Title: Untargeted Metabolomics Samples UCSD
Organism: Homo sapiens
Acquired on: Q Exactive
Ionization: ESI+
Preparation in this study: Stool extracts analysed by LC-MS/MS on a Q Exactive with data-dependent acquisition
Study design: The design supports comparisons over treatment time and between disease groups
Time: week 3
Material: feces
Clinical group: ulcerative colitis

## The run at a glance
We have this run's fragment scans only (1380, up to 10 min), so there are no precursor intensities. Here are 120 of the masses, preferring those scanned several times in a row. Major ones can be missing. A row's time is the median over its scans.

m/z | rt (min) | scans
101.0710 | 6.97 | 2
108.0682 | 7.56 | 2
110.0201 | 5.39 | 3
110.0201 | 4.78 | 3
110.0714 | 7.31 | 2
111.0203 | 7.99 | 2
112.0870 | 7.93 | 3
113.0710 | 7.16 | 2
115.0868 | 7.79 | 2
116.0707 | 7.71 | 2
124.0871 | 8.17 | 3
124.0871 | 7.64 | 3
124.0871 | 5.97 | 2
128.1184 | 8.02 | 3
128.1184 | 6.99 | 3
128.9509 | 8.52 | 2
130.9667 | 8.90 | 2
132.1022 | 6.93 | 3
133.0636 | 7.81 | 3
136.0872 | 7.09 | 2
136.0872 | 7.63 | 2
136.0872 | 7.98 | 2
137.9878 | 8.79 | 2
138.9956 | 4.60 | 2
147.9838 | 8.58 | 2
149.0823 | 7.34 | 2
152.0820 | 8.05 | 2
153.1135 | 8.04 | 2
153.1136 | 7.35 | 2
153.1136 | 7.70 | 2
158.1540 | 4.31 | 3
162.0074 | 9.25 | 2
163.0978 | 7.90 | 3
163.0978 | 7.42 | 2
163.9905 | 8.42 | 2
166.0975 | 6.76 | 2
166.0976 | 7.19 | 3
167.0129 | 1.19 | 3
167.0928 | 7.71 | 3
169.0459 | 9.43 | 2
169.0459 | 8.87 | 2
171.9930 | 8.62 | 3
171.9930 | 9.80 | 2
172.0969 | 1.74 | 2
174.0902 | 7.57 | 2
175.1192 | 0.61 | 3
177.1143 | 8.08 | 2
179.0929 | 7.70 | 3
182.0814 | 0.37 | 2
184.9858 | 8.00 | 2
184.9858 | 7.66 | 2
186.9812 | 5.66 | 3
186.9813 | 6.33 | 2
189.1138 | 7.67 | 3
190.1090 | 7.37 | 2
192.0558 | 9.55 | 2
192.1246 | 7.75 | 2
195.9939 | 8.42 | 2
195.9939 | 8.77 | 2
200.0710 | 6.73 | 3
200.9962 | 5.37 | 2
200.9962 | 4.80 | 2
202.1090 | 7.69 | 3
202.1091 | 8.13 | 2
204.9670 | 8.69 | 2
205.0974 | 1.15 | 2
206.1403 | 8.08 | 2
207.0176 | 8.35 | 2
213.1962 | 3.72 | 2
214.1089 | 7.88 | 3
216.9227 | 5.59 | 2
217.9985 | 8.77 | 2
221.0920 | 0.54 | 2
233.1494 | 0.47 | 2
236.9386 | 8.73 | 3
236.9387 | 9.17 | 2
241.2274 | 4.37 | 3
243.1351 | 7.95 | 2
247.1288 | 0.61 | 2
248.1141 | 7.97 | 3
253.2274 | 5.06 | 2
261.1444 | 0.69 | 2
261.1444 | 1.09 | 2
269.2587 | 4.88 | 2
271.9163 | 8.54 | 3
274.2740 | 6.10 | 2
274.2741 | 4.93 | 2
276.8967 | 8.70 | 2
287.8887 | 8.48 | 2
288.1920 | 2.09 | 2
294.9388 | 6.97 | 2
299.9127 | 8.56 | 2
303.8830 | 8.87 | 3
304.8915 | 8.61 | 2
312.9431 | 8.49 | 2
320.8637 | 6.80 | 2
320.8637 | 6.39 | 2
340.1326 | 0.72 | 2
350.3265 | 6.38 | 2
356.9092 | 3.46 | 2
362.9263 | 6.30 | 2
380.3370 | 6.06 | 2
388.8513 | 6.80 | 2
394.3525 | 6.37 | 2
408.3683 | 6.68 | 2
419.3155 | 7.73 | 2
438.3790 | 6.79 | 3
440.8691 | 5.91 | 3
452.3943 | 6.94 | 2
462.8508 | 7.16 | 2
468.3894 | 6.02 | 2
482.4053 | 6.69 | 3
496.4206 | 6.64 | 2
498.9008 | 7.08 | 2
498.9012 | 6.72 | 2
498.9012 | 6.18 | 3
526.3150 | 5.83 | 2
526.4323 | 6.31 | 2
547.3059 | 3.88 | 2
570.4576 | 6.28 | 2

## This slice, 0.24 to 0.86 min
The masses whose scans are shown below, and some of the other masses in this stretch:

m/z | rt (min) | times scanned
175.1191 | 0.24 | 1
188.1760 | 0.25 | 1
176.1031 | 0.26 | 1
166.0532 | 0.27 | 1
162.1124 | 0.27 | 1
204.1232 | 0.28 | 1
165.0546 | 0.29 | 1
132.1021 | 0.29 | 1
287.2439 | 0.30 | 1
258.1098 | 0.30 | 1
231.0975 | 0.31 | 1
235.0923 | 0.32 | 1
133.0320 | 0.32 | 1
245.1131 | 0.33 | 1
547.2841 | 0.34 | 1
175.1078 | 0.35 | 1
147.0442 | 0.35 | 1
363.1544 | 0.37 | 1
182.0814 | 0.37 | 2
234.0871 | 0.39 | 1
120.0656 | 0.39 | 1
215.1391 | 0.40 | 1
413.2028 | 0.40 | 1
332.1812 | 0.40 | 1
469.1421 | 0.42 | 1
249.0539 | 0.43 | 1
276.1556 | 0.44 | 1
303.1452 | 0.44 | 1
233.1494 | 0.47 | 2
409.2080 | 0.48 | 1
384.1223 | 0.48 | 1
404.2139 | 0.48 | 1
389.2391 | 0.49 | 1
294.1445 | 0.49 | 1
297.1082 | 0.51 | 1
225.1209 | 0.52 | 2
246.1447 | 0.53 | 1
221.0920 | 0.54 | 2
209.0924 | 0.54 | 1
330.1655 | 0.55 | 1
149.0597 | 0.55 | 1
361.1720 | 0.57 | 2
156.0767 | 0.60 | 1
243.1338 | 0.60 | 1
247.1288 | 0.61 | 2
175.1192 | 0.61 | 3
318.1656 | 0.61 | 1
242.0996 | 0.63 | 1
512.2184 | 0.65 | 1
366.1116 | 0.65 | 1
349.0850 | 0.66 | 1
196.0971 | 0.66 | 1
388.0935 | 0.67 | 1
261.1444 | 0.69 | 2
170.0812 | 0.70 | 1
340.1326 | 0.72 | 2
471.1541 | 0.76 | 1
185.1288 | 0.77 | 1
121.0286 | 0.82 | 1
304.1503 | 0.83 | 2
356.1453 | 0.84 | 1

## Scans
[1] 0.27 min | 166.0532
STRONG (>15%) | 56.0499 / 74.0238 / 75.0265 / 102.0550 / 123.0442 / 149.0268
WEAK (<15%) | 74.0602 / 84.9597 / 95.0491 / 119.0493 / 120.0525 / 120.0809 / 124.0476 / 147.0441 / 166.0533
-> [M+H]+ of C5H11NO3S, probably Methionine sulfoxide, C[S+]([O-])CCC(N)C(=O)O. Class: Carboxylic acids and derivatives.
Ranked candidates for C5H11NO3S [M+H]+:
- Methionine sulfoxide, C[S+]([O-])CCC(N)C(=O)O 76%
- none of these 24%
Peak formulas, by exact mass:
- 166.0533 precursor
- 149.0268 C5H9O3S+ (NH3 lost)
- 102.0550 C4H8NO2+ (CH4OS lost)
- 74.0238 C2H4NO2+ (C3H8OS lost)
- 56.0499 C3H6N+

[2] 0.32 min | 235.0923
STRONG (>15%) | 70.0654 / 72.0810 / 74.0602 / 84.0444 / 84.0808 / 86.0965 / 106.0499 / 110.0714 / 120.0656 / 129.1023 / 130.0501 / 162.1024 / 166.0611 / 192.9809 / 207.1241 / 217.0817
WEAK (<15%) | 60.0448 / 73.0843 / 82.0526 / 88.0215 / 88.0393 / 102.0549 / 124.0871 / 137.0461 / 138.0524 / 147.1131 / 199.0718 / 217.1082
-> Tentative composition C8H15N2O6+. Class: Carboxylic acids and derivatives.
Peak formulas, by exact mass:
- 217.0817 C8H13N2O5+ (H2O lost)
- 199.0718 C8H11N2O4+ (2 H2O lost)
- 147.1131 C6H15N2O2+ (C2O4 lost)
- 130.0501 C5H8NO3+
- 129.1023 C6H13N2O+
- 120.0656 C4H10NO3+
- 106.0499 C3H8NO3+
- 102.0549 C4H8NO2+
- 88.0393 C3H6NO2+
- 86.0965 C5H12N+
- 84.0808 C5H10N+
- 84.0444 C4H6NO+
- 74.0602 C3H8NO+
- 72.0810 C4H10N+
- 70.0654 C4H8N+
- 60.0448 C2H6NO+

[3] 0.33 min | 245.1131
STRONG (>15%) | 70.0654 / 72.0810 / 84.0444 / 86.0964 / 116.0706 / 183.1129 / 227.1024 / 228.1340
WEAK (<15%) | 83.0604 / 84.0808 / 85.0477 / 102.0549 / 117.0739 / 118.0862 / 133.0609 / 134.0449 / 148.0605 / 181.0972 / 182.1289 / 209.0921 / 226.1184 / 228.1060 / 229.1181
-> Tentatively Glu-Pro, NC(CCC(=O)O)C(=O)N1CCCC1C(=O)O or a related isomer (C10H16N2O5, [M+H]+).
Peak formulas, by exact mass:
- 227.1024 C10H15N2O4+ (H2O lost)
- 209.0921 C10H13N2O3+ (2 H2O lost)
- 183.1129 C9H15N2O2+ (CH2O3 lost)
- 181.0972 C9H13N2O2+ (CH2O2 + H2O lost)
- 118.0862 C5H12NO2+
- 116.0706 C5H10NO2+
- 102.0549 C4H8NO2+
- 86.0964 C5H12N+
- 84.0808 C5H10N+
- 84.0444 C4H6NO+
- 83.0604 C4H7N2+
- 72.0810 C4H10N+
- 70.0654 C4H8N+

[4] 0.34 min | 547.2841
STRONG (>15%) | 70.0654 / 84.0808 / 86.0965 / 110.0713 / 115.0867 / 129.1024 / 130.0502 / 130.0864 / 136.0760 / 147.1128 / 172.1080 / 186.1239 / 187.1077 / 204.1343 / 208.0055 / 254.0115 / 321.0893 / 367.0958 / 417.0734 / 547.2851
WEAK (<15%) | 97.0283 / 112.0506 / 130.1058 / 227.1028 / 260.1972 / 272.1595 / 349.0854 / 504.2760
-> Low-mass fragments fit 172.1080 C7H14N3O2+, 147.1128 C6H15N2O2+, 136.0760 C8H10NO+, 130.0864 C6H12NO2+, 130.0502 C5H8NO3+, 129.1024 C6H13N2O+, 115.0867 C5H11N2O+, 112.0506 C4H6N3O+, 110.0713 C5H8N3+, 97.0283 C5H5O2+, 86.0965 C5H12N+, 84.0808 C5H10N+, 70.0654 C4H8N+. Commonly read as 136.0760 (tyrosine immonium), 110.0713 (histidine immonium), 86.0965 (leucine or isoleucine immonium), though other structures fit.

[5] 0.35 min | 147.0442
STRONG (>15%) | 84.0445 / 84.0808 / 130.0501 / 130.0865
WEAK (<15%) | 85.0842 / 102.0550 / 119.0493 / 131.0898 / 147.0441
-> Low-mass fragments fit 84.0808 C5H10N+, 84.0445 C4H6NO+. Commonly read as 84.0808 (lysine or pipecolate immonium), 84.0445 (glutamate or glutamine fragment), though other structures fit.

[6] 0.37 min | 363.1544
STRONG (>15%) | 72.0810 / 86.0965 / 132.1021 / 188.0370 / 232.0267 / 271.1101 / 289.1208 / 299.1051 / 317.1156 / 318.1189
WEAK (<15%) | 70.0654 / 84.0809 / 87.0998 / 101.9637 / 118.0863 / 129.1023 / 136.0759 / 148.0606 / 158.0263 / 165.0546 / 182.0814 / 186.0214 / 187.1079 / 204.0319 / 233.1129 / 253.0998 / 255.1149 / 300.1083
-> Low-mass fragments fit 132.1021 C6H14NO2+, 129.1023 C6H13N2O+, 118.0863 C5H12NO2+, 86.0965 C5H12N+, 84.0809 C5H10N+, 72.0810 C4H10N+, 70.0654 C4H8N+. Commonly read as 86.0965 (leucine or isoleucine immonium), though other structures fit.

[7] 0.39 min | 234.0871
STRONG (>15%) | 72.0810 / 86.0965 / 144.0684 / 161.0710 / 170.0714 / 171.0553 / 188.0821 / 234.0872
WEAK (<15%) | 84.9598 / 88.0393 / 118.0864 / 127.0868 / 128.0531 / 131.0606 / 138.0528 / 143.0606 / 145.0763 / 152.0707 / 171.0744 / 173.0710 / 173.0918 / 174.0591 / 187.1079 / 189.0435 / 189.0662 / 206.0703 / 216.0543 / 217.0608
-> Likely formula C11H11N3O3 ([M+H]+, ion C11H12N3O3+).
Ranked candidates for C11H11N3O3 [M+H]+:
- 1-nitroso-tryptophan, NC(Cc1cn(N=O)c2ccccc12)C(=O)O 26%
- 2-amino-3-hydroxy-3-quinoxalin-2-ylpropanoic acid, NC(C(=O)O)C(O)c1cnc2ccccc2n1 9%
- 2-amino-3-(6-imino-7-oxo-1H-indol-3-yl)propanoic acid, N=C1C=Cc2c(CC(N)C(=O)O)c[nH]c2C1=O 5%
- none of these 60%
Peak formulas, by exact mass:
- 234.0872 precursor
- 217.0608 C11H9N2O3+ (NH3 lost)
- 189.0662 C10H9N2O2+ (CH3NO lost)
- 188.0821 C10H10N3O+ (CH2O2 lost)
- 173.0710 C10H9N2O+ (CH3NO2 lost)
- 171.0553 C10H7N2O+ (CH5NO2 lost)
- 170.0714 C10H8N3+ (CH2O2 + H2O lost)
- 161.0710 C9H9N2O+ (C2H3NO2 lost)
- 152.0707 C8H10NO2+ (C3H2N2O lost)
- 145.0763 C9H9N2+ (C2H3NO3 lost)
- 144.0684 C9H8N2+•
- 143.0606 C9H7N2+ (C2H5NO3 lost)
- 131.0606 C8H7N2+
- 88.0393 C3H6NO2+

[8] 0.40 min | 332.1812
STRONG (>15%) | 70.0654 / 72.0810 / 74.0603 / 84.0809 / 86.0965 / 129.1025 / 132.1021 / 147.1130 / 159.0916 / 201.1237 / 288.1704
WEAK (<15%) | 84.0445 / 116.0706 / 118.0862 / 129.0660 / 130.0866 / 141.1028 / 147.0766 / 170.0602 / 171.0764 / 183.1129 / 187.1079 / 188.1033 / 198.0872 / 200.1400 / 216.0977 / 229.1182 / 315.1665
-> Tentative composition C14H26N3O6+.
Peak formulas, by exact mass:
- 229.1182 C10H17N2O4+
- 216.0977 C8H14N3O4+
- 201.1237 C9H17N2O3+
- 200.1400 C9H18N3O2+
- 198.0872 C8H12N3O3+
- 188.1033 C7H14N3O3+
- 187.1079 C8H15N2O3+
- 183.1129 C9H15N2O2+
- 171.0764 C7H11N2O3+
- 170.0602 C11H8NO+
- 159.0916 C10H11N2+
- 147.1130 C6H15N2O2+
- 147.0766 C5H11N2O3+
- 141.1028 C7H13N2O+
- 132.1021 C6H14NO2+
- 130.0866 C6H12NO2+
- 129.1025 C6H13N2O+
- 129.0660 C5H9N2O2+
- 118.0862 C5H12NO2+
- 116.0706 C5H10NO2+
- 86.0965 C5H12N+
- 84.0809 C5H10N+
- 84.0445 C4H6NO+
- 74.0603 C3H8NO+
- 72.0810 C4H10N+
- 70.0654 C4H8N+

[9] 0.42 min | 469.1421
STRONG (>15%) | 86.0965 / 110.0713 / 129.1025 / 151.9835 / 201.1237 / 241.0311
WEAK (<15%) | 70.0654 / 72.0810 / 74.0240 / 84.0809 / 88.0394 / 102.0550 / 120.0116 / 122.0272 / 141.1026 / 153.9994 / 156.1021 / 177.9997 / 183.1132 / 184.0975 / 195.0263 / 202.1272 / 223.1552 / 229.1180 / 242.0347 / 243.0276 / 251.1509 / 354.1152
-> Tentative composition C16H29N4O8S2+.
Ranked candidates for C16H28N4O8S2 [M+H]+:
- CC(C)C(NC(=O)C(N)CCC(=O)O)C(=O)NC(CSSCC(N)C(=O)O)C(=O)O (in silico) 6%
- CC(C)CC(NC(=O)C(N)CC(=O)O)C(=O)NC(CSSCC(N)C(=O)O)C(=O)O (in silico) 3%
- CCC(C)C(NC(=O)C(N)CC(=O)O)C(=O)NC(CSSCC(N)C(=O)O)C(=O)O (in silico) 3%
- none of these 88%
Peak formulas, by exact mass:
- 229.1180 C10H17N2O4+
- 201.1237 C9H17N2O3+
- 183.1132 C9H15N2O2+
- 156.1021 C8H14NO2+
- 141.1026 C7H13N2O+
- 129.1025 C6H13N2O+
- 122.0272 C3H8NO2S+
- 120.0116 C3H6NO2S+
- 110.0713 C5H8N3+
- 86.0965 C5H12N+
- 84.0809 C5H10N+
- 70.0654 C4H8N+

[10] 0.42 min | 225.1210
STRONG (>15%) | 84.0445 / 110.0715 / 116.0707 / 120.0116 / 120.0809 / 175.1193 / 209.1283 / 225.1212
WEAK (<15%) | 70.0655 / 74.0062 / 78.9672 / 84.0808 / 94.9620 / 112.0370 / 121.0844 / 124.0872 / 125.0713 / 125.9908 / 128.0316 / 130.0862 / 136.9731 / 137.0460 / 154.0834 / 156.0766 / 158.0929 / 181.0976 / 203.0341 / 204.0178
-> Likely formula C9H18N2O3 ([M+Na]+, ion C9H18N2NaO3+). A better scan would help confirm this.
Ranked candidates for C9H18N2O3 [M+Na]+:
- Ala-Leu, CC(C)CC(NC(=O)C(C)N)C(=O)O 29%
- Leu-ala, CC(C)CC(N)C(=O)NC(C)C(=O)O 13%
- Ala-Ile, CCC(C)C(NC(=O)C(C)N)C(=O)O 12%
- none of these 46%
Peak formulas, by exact mass:
- 225.1212 precursor
- 154.0834 C6H13NNaO2+ (C3H5NO lost)
- 130.0862 C6H12NO2+ (C3H6NNaO lost)
- 128.0316 C3H7NNaO3+ (C6H11N lost)
- 125.0713 C6H9N2O+
- 120.0809 C8H10N+
- 116.0707 C5H10NO2+
- 112.0370 C3H7NNaO2+
- 84.0808 C5H10N+
- 84.0445 C4H6NO+
- 70.0655 C4H8N+

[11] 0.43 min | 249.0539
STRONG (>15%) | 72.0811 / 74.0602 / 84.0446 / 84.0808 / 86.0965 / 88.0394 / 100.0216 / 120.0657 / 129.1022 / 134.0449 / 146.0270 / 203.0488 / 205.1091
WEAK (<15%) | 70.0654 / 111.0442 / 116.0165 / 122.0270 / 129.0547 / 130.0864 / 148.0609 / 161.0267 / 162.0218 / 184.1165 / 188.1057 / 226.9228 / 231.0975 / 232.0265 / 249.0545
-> Likely formula C8H12N2O5S ([M+H]+, ion C8H13N2O5S+). Class: Carboxylic acids and derivatives. A better scan would help confirm this.
Ranked candidates for C8H12N2O5S [M+H]+:
- CC1(C(=O)O)NC(C(=O)NCC(=O)O)CS1 (in silico) 7%
- O=C(O)CNC(=O)C1CSCC(C(=O)O)N1 (in silico) 5%
- none of these 88%
Peak formulas, by exact mass:
- 249.0545 precursor
- 203.0488 C7H11N2O3S+ (CH2O2 lost)
- 162.0218 C5H8NO3S+ (C3H5NO2 lost)
- 161.0267 C6H9O3S+ (C2H4N2O2 lost)
- 148.0609 C5H10NO4+
- 146.0270 C5H8NO2S+
- 134.0449 C4H8NO4+
- 130.0864 C6H12NO2+
- 129.1022 C6H13N2O+
- 129.0547 C6H9O3+
- 122.0270 C3H8NO2S+
- 120.0657 C4H10NO3+
- 116.0165 C4H6NOS+
- 111.0442 C6H7O2+
- 100.0216 C4H6NS+
- 88.0394 C3H6NO2+
- 86.0965 C5H12N+
- 84.0808 C5H10N+
- 84.0446 C4H6NO+
- 74.0602 C3H8NO+
- 72.0811 C4H10N+
- 70.0654 C4H8N+

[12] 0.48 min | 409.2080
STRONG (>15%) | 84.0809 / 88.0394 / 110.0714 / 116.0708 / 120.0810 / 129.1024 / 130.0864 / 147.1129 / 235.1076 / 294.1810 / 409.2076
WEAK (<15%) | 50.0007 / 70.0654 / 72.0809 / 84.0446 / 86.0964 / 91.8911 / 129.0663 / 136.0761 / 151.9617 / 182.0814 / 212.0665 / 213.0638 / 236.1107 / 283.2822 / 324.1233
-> Tentatively Asp-Phe-Lys, NCCCCC(NC(=O)C(Cc1ccccc1)NC(=O)C(N)CC(=O)O)C(=O)O or a related isomer (C19H28N4O6, [M+H]+). Class: Polypeptides.
Peak formulas, by exact mass:
- 409.2076 precursor
- 294.1810 C15H24N3O3+
- 235.1076 C12H15N2O3+
- 212.0665 C8H10N3O4+
- 182.0814 C9H12NO3+
- 147.1129 C6H15N2O2+
- 136.0761 C8H10NO+
- 130.0864 C6H12NO2+
- 129.1024 C6H13N2O+
- 129.0663 C5H9N2O2+
- 120.0810 C8H10N+
- 116.0708 C5H10NO2+
- 110.0714 C5H8N3+
- 88.0394 C3H6NO2+
- 86.0964 C5H12N+
- 84.0809 C5H10N+
- 84.0446 C4H6NO+
- 72.0809 C4H10N+
- 70.0654 C4H8N+

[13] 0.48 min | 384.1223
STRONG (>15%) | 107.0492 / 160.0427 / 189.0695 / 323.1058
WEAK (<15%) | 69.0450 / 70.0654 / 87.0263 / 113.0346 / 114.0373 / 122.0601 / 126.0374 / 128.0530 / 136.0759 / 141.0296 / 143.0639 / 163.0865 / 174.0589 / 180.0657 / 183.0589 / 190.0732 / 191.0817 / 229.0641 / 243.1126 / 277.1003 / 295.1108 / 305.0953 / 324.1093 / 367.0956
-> Tentatively amoxicilloic acid, CC1(C)SC(C(NC(=O)C(N)c2ccc(O)cc2)C(=O)O)NC1C(=O)O or a related isomer (C16H21N3O6S, [M+H]+).
Peak formulas, by exact mass:
- 367.0956 C16H19N2O6S+ (NH3 lost)
- 323.1058 C15H19N2O4S+ (CH3NO2 lost)
- 305.0953 C15H17N2O3S+ (CH5NO3 lost)
- 295.1108 C14H19N2O3S+ (C2H3NO3 lost)
- 277.1003 C14H17N2O2S+
- 243.1126 C14H15N2O2+
- 229.0641 C9H13N2O3S+
- 191.0817 C10H11N2O2+
- 183.0589 C8H11N2OS+
- 174.0589 C7H12NO2S+
- 163.0865 C9H11N2O+
- 160.0427 C6H10NO2S+
- 143.0639 C6H11N2S+
- 128.0530 C6H10NS+
- 126.0374 C6H8NS+
- 122.0601 C7H8NO+
- 114.0373 C5H8NS+
- 113.0346 C4H5N2O2+
- 107.0492 C7H7O+
- 87.0263 C4H7S+
- 69.0450 C3H5N2+

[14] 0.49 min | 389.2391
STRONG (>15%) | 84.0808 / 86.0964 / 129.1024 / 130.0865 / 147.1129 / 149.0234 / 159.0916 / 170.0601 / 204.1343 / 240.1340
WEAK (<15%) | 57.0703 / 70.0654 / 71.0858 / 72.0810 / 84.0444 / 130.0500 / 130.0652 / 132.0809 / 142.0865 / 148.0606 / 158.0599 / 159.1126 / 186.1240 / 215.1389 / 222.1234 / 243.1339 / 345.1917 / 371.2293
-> Tentatively Lys-Glu-Ile, CCC(C)C(NC(=O)C(CCC(=O)O)NC(=O)C(N)CCCCN)C(=O)O or a related isomer (C17H32N4O6, [M+H]+). Class: Polypeptides.
Peak formulas, by exact mass:
- 371.2293 C17H31N4O5+ (H2O lost)
- 243.1339 C11H19N2O4+
- 240.1340 C11H18N3O3+
- 215.1389 C10H19N2O3+
- 204.1343 C8H18N3O3+
- 186.1240 C8H16N3O2+
- 170.0601 C11H8NO+
- 159.1126 C7H15N2O2+
- 159.0916 C10H11N2+
- 158.0599 C10H8NO+
- 149.0234 C8H5O3+
- 148.0606 C5H10NO4+
- 147.1129 C6H15N2O2+
- 142.0865 C7H12NO2+
- 132.0809 C9H10N+
- 130.0865 C6H12NO2+
- 130.0652 C9H8N+
- 130.0500 C5H8NO3+
- 129.1024 C6H13N2O+
- 86.0964 C5H12N+
- 84.0808 C5H10N+
- 84.0444 C4H6NO+
- 72.0810 C4H10N+
- 71.0858 C5H11+
- 70.0654 C4H8N+
- 57.0703 C4H9+

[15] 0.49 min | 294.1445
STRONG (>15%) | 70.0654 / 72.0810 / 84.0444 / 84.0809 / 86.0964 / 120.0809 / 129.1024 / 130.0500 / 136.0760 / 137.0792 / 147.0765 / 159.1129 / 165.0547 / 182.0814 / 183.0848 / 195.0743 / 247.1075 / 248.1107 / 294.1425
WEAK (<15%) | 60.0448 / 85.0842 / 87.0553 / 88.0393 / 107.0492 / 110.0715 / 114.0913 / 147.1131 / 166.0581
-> Likely Phe-Gln, NC(=O)CCC(NC(=O)C(N)Cc1ccccc1)C(=O)O or a close isomer (C14H19N3O4, [M+H]+). Class: Carboxylic acids and derivatives.
Ranked candidates for C14H19N3O4 [M+H]+:
- Phe-Gln, NC(=O)CCC(NC(=O)C(N)Cc1ccccc1)C(=O)O 38%
- none of these 62%
Peak formulas, by exact mass:
- 294.1425 precursor
- 247.1075 C13H15N2O3+ (CH5NO lost)
- 182.0814 C9H12NO3+
- 165.0547 C9H9O3+
- 159.1129 C7H15N2O2+
- 147.1131 C6H15N2O2+
- 147.0765 C5H11N2O3+
- 136.0760 C8H10NO+
- 130.0500 C5H8NO3+
- 129.1024 C6H13N2O+
- 120.0809 C8H10N+
- 114.0913 C6H12NO+
- 110.0715 C5H8N3+
- 107.0492 C7H7O+
- 88.0393 C3H6NO2+
- 87.0553 C3H7N2O+
- 86.0964 C5H12N+
- 84.0809 C5H10N+
- 84.0444 C4H6NO+
- 72.0810 C4H10N+
- 70.0654 C4H8N+
- 60.0448 C2H6NO+

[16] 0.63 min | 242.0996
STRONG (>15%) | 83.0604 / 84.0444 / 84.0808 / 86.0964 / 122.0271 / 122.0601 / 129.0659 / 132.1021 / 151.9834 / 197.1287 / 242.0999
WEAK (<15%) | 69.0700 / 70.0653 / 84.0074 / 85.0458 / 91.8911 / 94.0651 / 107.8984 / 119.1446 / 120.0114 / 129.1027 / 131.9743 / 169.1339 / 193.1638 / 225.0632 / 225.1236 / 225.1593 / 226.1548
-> Tentative composition C9H17NNaO5+. A better scan would help confirm this.
Ranked candidates for C9H17NO5 [M+Na]+:
- pantothenic acid, CC(C)(CO)C(O)C(=O)NCCC(=O)O 20%
- none of these 80%
Peak formulas, by exact mass:
- 242.0999 precursor
- 132.1021 C6H14NO2+
- 122.0601 C7H8NO+
- 94.0651 C6H8N+
- 86.0964 C5H12N+
- 84.0808 C5H10N+
- 84.0444 C4H6NO+
- 84.0074 C3H2NO2+
- 70.0653 C4H8N+
- 69.0700 C5H9+

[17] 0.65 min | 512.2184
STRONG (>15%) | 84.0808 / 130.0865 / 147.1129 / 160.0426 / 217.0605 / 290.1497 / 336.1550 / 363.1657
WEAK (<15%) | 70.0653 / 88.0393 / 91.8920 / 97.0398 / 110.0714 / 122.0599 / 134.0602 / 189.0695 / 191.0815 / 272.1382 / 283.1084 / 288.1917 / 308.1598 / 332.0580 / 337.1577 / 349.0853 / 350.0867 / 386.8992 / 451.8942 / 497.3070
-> Low-mass fragments fit 147.1129 C6H15N2O2+, 130.0865 C6H12NO2+, 110.0714 C5H8N3+, 97.0398 C4H5N2O+, 88.0393 C3H6NO2+, 84.0808 C5H10N+, 70.0653 C4H8N+. Commonly read as 84.0808 (lysine or pipecolate immonium), though other structures fit.

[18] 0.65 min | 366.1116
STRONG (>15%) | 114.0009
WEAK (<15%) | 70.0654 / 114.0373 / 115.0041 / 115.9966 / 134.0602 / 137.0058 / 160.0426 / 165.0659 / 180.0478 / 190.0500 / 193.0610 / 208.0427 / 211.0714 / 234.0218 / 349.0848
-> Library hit: Amoxicillin; C16H19N3O5S; [M+H]+; c1cc(O)ccc1C(N)C(=O)NC1C(=O)N2C1SC(C)(C)C2C(=O)O. (Organoheterocyclic compounds / Lactams).
Peak formulas, by exact mass:
- 349.0848 C16H17N2O5S+ (NH3 lost)
- 234.0218 C11H8NO3S+
- 211.0714 C9H11N2O4+
- 208.0427 C10H10NO2S+
- 193.0610 C9H9N2O3+
- 190.0500 C10H8NO3+
- 180.0478 C9H10NOS+
- 165.0659 C8H9N2O2+
- 160.0426 C6H10NO2S+
- 137.0058 C7H5OS+
- 134.0602 C8H8NO+
- 114.0009 C4H4NOS+
- 70.0654 C4H8N+

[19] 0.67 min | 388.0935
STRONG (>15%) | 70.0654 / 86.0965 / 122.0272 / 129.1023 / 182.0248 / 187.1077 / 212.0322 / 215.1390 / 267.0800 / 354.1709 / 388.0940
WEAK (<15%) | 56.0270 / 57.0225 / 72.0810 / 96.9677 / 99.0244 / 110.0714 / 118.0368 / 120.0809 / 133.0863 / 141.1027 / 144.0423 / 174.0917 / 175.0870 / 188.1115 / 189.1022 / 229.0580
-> Appears at about the same time as scan 18, and the two masses fit one molecule, C16H19N3O5S, as [M+H]+ there and [M+Na]+ here. Likely Amoxicillin, CC1(C)SC2C(NC(=O)C(N)c3ccc(O)cc3)C(=O)N2C1C(=O)O or a close isomer (C16H19N3O5S, [M+Na]+).
Ranked candidates for C16H19N3O5S [M+Na]+:
- Amoxicillin, CC1(C)SC2C(NC(=O)C(N)c3ccc(O)cc3)C(=O)N2C1C(=O)O 47%
- CC1(C(=O)O)CSC2C(NC(=O)C(N)c3ccc(O)cc3)C(=O)N2C1 5%
- CC1(C)SC2C(NC(=O)C(N)c3ccccc3O)C(=O)N2C1C(=O)O 4%
- none of these 44%
Peak formulas, by exact mass:
- 388.0940 precursor
- 267.0800 C12H15N2O3S+
- 229.0580 C10H10N2NaO3+
- 212.0322 C10H7NNaO3+
- 189.1022 C11H13N2O+
- 187.1077 C8H15N2O3+
- 182.0248 C6H9NNaO2S+
- 175.0870 C10H11N2O+
- 174.0917 C11H12NO+
- 144.0423 C7H7NNaO+
- 141.1027 C7H13N2O+
- 133.0863 C6H13O3+
- 129.1023 C6H13N2O+
- 122.0272 C3H8NO2S+
- 120.0809 C8H10N+
- 118.0368 C4H5N3Na+
- 110.0714 C5H8N3+
- 99.0244 C3H8NaS+
- 86.0965 C5H12N+
- 72.0810 C4H10N+
- 70.0654 C4H8N+

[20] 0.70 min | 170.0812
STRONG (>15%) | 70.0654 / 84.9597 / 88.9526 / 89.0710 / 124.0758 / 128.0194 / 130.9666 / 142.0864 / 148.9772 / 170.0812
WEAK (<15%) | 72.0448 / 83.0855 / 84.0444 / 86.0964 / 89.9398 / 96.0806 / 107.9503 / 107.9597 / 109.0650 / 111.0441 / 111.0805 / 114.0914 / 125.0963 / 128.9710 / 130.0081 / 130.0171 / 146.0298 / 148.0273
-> Tentative composition C8H12NO3+.

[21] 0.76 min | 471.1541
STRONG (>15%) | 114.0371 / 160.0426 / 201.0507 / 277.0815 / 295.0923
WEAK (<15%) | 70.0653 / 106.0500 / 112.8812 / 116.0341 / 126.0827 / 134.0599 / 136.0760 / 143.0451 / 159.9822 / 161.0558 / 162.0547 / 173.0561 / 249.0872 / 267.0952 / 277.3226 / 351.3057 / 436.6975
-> Low-mass fragments fit 173.0561 C6H9N2O4+, 143.0451 C5H7N2O3+, 136.0760 C8H10NO+, 116.0341 C4H6NO3+, 106.0500 C3H8NO3+, 70.0653 C4H8N+. Candidate ion formulas, none certain: C19H27N4O8S+ 0.12.

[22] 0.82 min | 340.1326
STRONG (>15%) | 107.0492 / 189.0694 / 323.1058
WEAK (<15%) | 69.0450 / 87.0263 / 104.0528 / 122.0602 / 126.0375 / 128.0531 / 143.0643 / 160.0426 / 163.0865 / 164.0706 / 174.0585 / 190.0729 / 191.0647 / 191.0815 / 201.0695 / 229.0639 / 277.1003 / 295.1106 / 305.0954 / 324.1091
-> [M+H]+ of C15H21N3O4S, probably CC1(C)SC(CNC(=O)C(N)c2ccc(O)cc2)NC1C(=O)O. Class: Carboxylic acids and derivatives.
Ranked candidates for C15H21N3O4S [M+H]+:
- CC1(C)SC(CNC(=O)C(N)c2ccc(O)cc2)NC1C(=O)O 73%
- none of these 27%
Peak formulas, by exact mass:
- 323.1058 C15H19N2O4S+ (NH3 lost)
- 305.0954 C15H17N2O3S+ (H2O + NH3 lost)
- 295.1106 C14H19N2O3S+ (CH3NO lost)
- 229.0639 C9H13N2O3S+
- 191.0815 C10H11N2O2+
- 189.0694 C7H13N2O2S+
- 160.0426 C6H10NO2S+
- 143.0643 C6H11N2S+
- 126.0375 C6H8NS+
- 122.0602 C7H8NO+
- 107.0492 C7H7O+
- 69.0450 C3H5N2+

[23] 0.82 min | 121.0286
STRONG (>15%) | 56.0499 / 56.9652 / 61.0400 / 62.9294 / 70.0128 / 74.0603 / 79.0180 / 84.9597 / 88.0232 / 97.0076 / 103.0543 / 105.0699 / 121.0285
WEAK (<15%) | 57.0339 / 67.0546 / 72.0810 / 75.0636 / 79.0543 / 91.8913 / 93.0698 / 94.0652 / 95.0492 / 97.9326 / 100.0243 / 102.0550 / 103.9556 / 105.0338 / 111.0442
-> Tentative composition C7H5O2+. Much of the strong signal is not assigned to this ion.

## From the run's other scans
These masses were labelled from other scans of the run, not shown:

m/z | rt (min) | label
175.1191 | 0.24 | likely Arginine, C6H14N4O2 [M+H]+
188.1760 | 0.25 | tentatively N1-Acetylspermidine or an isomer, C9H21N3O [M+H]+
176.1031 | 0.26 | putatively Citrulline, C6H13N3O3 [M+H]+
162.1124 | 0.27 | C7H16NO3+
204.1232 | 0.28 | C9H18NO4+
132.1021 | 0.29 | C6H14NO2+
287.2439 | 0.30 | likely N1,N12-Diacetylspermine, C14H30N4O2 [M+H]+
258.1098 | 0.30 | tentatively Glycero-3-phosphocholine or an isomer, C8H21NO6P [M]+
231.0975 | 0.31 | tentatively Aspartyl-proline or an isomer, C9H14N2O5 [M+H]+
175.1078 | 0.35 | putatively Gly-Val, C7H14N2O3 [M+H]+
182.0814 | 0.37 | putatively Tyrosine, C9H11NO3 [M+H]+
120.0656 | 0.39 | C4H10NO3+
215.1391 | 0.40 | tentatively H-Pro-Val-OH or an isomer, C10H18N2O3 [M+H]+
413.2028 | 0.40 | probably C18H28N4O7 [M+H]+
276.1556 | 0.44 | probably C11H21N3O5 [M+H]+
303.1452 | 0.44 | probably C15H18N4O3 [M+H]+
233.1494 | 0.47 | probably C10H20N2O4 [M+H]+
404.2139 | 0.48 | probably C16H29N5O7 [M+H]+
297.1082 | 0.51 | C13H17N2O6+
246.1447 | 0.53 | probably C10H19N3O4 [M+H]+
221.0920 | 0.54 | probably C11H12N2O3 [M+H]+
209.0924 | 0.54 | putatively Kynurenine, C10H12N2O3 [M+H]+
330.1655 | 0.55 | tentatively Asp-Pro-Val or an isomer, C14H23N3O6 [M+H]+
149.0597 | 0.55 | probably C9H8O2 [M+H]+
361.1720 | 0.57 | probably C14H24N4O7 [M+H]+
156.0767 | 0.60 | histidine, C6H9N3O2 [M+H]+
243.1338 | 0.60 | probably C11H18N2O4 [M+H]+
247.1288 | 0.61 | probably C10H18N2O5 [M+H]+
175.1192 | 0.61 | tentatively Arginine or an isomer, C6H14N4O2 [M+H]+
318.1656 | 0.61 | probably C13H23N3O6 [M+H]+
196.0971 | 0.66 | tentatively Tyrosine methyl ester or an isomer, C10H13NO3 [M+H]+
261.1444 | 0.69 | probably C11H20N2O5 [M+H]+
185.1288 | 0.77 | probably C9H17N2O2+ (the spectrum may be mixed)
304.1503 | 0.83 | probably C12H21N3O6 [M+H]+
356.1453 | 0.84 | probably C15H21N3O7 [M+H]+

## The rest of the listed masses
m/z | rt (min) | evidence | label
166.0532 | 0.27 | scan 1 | likely Methionine sulfoxide, C5H11NO3S [M+H]+
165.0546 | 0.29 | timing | probably [M+H-NH3]+ of the molecule that gives 182.0814 (putatively Tyrosine)
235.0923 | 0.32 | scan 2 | tentatively C8H15N2O6+
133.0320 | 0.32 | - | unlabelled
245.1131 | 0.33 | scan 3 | tentatively Glu-Pro or an isomer, C10H16N2O5 [M+H]+
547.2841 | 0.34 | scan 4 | unlabelled
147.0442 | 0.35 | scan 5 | unlabelled
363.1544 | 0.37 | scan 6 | unlabelled
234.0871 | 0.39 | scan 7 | probably C11H11N3O3 [M+H]+
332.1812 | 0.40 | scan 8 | tentatively C14H26N3O6+
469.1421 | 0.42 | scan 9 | tentatively C16H29N4O8S2+
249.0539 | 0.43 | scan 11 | probably C8H12N2O5S [M+H]+
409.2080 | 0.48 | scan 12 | tentatively Asp-Phe-Lys or an isomer, C19H28N4O6 [M+H]+
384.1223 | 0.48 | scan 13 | tentatively amoxicilloic acid or an isomer, C16H21N3O6S [M+H]+
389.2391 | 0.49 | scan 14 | tentatively Lys-Glu-Ile or an isomer, C17H32N4O6 [M+H]+
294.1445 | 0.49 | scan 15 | likely Phe-Gln or an isomer, C14H19N3O4 [M+H]+
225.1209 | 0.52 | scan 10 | probably C9H18N2O3 [M+Na]+
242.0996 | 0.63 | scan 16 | tentatively C9H17NNaO5+
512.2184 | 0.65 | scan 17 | unlabelled
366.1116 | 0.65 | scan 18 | putatively Amoxicillin, C16H19N3O5S [M+H]+
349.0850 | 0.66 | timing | probably [M+H-NH3]+ of the molecule that gives 366.1116 (putatively Amoxicillin)
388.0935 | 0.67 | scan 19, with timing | probably [M+Na]+ of the molecule that gives 366.1116 (putatively Amoxicillin)
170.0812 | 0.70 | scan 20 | tentatively C8H12NO3+
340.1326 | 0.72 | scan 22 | likely CC1(C)SC(CNC(=O)C(N)c2ccc(O)cc2)NC1C(=O)O, C15H21N3O4S [M+H]+
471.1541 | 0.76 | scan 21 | unlabelled
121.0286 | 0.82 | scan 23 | tentatively C7H5O2+ (the spectrum may be mixed)

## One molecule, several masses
- At 0.37 min, 2 masses probably come from one molecule, putatively Tyrosine (C9H11NO3): 182.0814 [M+H]+ and 165.0546 [M+H-NH3]+.
- At 0.65 min, 3 masses probably come from one molecule, putatively Amoxicillin (C16H19N3O5S): 366.1116 [M+H]+, 388.0935 [M+Na]+ and 349.0850 [M+H-NH3]+.